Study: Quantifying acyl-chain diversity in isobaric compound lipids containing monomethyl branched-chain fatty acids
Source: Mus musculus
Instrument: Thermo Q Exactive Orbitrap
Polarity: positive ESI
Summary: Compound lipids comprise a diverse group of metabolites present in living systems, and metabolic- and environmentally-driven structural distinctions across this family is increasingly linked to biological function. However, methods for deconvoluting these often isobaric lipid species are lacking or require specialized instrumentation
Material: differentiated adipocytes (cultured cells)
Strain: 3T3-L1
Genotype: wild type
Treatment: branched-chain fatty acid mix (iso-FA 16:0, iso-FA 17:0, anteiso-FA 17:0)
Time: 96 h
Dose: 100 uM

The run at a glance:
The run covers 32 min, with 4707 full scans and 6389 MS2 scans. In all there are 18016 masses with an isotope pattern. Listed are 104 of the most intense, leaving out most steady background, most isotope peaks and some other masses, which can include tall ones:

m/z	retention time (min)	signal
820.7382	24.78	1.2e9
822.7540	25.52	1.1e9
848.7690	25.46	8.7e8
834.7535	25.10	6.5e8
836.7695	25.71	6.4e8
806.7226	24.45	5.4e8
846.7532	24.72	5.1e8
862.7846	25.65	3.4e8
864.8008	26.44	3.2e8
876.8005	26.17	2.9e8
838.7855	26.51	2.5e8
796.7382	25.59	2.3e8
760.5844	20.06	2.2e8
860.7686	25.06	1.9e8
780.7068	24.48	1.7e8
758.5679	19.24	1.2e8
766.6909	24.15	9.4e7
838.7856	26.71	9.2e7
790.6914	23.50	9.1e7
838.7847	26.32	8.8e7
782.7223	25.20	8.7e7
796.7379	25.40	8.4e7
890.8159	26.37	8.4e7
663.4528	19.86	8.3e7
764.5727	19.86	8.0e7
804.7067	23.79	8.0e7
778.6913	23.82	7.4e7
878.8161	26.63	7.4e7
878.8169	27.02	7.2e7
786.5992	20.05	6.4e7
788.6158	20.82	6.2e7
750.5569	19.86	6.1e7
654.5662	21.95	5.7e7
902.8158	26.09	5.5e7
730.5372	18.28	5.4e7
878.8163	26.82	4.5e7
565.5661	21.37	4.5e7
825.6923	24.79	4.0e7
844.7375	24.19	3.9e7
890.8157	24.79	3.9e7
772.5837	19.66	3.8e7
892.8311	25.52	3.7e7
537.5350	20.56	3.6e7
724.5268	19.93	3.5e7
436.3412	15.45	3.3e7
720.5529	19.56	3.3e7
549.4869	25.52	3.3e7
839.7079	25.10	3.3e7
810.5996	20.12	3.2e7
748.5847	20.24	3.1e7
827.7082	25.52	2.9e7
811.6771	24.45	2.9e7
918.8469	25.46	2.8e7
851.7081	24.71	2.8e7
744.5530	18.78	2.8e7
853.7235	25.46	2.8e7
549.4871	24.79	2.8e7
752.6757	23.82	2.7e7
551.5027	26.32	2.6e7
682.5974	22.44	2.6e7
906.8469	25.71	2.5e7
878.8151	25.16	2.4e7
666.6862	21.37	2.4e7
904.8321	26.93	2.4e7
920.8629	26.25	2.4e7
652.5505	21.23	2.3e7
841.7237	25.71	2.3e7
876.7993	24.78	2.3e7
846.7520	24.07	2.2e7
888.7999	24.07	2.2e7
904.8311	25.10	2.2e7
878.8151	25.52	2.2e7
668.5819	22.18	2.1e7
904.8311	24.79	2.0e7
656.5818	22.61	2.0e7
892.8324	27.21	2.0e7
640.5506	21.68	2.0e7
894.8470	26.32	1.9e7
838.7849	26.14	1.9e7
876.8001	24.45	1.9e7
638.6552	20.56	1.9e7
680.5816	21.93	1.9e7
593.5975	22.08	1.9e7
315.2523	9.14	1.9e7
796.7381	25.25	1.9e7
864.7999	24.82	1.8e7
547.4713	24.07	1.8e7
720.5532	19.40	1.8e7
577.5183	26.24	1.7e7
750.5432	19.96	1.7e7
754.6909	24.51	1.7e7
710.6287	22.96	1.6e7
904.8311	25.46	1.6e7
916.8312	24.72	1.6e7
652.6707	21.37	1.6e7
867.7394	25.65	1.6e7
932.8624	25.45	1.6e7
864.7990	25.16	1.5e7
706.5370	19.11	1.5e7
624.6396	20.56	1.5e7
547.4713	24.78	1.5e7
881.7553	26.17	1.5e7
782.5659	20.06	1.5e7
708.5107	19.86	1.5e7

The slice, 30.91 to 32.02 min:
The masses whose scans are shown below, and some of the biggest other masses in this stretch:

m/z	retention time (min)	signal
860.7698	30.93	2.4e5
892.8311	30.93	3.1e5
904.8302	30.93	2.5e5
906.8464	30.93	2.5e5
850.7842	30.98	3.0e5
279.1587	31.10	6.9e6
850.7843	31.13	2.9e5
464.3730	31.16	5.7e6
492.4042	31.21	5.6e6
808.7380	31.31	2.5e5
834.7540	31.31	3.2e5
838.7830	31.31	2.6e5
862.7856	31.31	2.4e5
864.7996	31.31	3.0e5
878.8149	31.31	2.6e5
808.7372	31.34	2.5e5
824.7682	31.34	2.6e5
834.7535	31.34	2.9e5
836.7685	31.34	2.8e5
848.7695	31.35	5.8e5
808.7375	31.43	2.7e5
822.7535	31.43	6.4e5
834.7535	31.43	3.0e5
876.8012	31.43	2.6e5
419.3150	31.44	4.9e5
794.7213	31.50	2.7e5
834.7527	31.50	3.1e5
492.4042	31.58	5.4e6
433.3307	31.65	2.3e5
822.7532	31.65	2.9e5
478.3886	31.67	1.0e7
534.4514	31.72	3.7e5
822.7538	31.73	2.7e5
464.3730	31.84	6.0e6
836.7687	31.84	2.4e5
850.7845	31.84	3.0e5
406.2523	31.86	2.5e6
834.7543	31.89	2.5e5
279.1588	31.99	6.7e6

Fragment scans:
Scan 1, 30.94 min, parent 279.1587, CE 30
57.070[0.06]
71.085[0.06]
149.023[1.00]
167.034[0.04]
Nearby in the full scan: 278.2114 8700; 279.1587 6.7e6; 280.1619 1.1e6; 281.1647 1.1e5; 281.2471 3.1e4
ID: Tentatively MEHP, CCCCC(CC)COC(=O)c1ccccc1C(=O)O (C16H22O4, [M+H]+). Confidence 0.66. Likely class: Benzene and substituted derivatives.
Peaks: 149.023 C8H5O3+; 71.085 C5H11+; 57.070 C4H9+
Ranked candidates for C16H22O4 [M+H]+: MEHP, CCCCC(CC)COC(=O)c1ccccc1C(=O)O (0.66); Octyl hydrogen phthalate, CCCCCCCCOC(=O)c1ccccc1C(=O)O (0.04); not listed (0.30)

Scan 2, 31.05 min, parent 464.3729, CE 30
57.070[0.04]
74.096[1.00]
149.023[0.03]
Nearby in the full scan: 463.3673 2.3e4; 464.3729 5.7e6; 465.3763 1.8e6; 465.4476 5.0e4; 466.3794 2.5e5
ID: Ion formula probably C28H50NO4+. Confidence 0.78.
Peaks: 74.096 C4H12N+

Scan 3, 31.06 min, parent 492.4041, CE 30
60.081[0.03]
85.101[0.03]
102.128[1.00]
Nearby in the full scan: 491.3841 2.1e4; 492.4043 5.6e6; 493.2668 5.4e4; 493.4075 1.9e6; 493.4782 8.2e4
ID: Ion formula probably C30H54NO4+. Confidence 0.81.

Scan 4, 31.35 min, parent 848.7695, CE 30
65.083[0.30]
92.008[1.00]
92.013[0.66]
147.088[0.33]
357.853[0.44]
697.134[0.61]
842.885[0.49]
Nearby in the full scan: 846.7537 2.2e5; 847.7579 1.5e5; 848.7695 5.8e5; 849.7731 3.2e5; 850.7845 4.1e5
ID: Composition C53H102NO6+; not identified further. This scan alone may not settle the call. Some main peaks are unassigned, so the spectrum may be mixed.

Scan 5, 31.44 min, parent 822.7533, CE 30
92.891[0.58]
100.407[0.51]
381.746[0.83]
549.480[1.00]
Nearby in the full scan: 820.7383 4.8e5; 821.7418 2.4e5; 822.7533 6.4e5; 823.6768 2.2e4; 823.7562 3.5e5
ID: Ion formula probably C51H100NO6+. Some main peaks are unassigned, so the spectrum may be mixed.

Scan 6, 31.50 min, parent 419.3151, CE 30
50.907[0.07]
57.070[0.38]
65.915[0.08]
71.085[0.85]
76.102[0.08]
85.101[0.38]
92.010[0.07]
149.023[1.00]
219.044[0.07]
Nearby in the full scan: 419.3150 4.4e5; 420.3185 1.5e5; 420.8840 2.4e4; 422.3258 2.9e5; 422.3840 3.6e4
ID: Likely formula C26H42O4 ([M+H]+, ion C26H43O4+). Confidence 0.97. Likely class: Benzene and substituted derivatives.
Peaks: 149.023 C8H5O3+; 85.101 C6H13+; 71.085 C5H11+; 57.070 C4H9+

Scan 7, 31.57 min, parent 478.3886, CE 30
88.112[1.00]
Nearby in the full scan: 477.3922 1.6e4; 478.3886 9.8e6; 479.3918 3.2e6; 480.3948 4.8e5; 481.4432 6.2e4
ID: Ion formula probably C29H52NO4+. Confidence 0.81.
Peaks: 88.112 C5H14N+

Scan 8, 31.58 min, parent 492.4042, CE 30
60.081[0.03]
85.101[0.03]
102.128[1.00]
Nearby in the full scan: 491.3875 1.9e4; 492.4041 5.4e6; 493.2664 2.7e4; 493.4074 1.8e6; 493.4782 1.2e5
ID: Ion formula probably C30H54NO4+. Confidence 0.81.

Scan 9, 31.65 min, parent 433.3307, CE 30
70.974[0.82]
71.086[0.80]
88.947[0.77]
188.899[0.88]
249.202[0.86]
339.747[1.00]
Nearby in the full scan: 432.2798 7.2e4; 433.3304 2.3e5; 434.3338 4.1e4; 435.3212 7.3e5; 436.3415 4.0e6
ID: Ion formula probably C27H45O4+. This ion alone may not settle the call. Some main peaks are unassigned, so the spectrum may be mixed.

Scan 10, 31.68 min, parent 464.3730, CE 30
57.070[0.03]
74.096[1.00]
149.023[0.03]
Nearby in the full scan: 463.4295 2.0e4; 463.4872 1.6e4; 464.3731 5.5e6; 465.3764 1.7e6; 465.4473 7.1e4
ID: Ion formula probably C28H50NO4+. Confidence 0.78.
Peaks: 74.096 C4H12N+

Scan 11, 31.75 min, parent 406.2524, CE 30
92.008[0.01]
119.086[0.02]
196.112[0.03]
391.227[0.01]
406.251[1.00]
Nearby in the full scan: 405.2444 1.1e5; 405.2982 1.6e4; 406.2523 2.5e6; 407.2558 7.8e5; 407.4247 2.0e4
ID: Tentatively diAMS, CC(C)(c1ccccc1)c1ccc(Nc2ccc(C(C)(C)c3ccccc3)cc2)cc1 (C30H31N, [M+H]+). Confidence 0.68. Likely class: Benzene and substituted derivatives.
Peaks: 406.251 C30H32N+ precursor; 196.112 C14H14N+; 119.086 C9H11+
Ranked candidates for C30H31N [M+H]+: diAMS, CC(C)(c1ccccc1)c1ccc(Nc2ccc(C(C)(C)c3ccccc3)cc2)cc1 (0.68); not listed (0.32)

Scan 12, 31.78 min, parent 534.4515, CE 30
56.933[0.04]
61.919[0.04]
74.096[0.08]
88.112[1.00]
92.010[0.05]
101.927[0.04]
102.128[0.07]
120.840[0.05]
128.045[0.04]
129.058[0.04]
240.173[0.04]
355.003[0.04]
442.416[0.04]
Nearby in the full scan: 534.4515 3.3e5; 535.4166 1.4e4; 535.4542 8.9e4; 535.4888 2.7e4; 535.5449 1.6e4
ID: Ranked ion formulas (unconfirmed): C33H60NO4+ 0.65. Under C33H60NO4+: assigned product ions: 102.128 C6H16N+, 88.112 C5H14N+, 74.096 C4H12N+.

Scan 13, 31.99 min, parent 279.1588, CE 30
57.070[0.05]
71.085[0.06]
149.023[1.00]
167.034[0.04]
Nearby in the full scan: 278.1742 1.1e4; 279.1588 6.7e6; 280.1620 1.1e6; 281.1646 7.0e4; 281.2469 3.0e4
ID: Tentatively MEHP, CCCCC(CC)COC(=O)c1ccccc1C(=O)O (C16H22O4, [M+H]+). Confidence 0.66.
Peaks: 149.023 C8H5O3+; 71.085 C5H11+; 57.070 C4H9+
Ranked candidates for C16H22O4 [M+H]+: MEHP, CCCCC(CC)COC(=O)c1ccccc1C(=O)O (0.66); Octyl hydrogen phthalate, CCCCCCCCOC(=O)c1ccccc1C(=O)O (0.04); not listed (0.30)

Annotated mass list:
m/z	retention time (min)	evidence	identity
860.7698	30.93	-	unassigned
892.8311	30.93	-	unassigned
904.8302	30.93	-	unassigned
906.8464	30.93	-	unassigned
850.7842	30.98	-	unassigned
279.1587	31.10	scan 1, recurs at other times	tentatively MEHP, C16H22O4 [M+H]+, usually a lab contaminant (perhaps background, or a peak's tail)
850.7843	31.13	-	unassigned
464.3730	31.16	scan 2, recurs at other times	tentatively C28H50NO4+ (perhaps background, or a peak's tail)
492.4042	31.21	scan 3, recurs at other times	tentatively C30H54NO4+ (perhaps background, or a peak's tail)
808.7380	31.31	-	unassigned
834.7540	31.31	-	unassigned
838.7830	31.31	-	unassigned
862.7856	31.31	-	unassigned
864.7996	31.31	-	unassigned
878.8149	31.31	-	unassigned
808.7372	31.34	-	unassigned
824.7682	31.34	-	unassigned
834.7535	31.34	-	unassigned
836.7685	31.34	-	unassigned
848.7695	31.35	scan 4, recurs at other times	probably C53H102NO6+ (the spectrum may be mixed) (perhaps background, or a peak's tail)
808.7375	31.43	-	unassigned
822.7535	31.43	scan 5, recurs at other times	tentatively C51H100NO6+ (the spectrum may be mixed) (perhaps background, or a peak's tail)
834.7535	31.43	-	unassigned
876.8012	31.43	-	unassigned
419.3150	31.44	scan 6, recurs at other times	probably C26H42O4 [M+H]+ (perhaps background, or a peak's tail)
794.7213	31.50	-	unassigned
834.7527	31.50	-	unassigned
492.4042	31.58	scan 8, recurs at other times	tentatively C30H54NO4+ (perhaps background, or a peak's tail)
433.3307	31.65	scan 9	tentatively C27H45O4+ (the spectrum may be mixed)
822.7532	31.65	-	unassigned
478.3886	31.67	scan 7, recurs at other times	tentatively C29H52NO4+ (perhaps background, or a peak's tail)
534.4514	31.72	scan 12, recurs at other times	unassigned (perhaps background, or a peak's tail)
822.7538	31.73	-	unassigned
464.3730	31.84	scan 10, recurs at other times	tentatively C28H50NO4+ (perhaps background, or a peak's tail)
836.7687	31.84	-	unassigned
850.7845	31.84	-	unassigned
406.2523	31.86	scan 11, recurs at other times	tentatively diAMS, C30H31N [M+H]+, usually a lab contaminant (perhaps background, or a peak's tail)
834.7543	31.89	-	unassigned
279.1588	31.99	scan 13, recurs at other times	tentatively MEHP, C16H22O4 [M+H]+, usually a lab contaminant (perhaps background, or a peak's tail)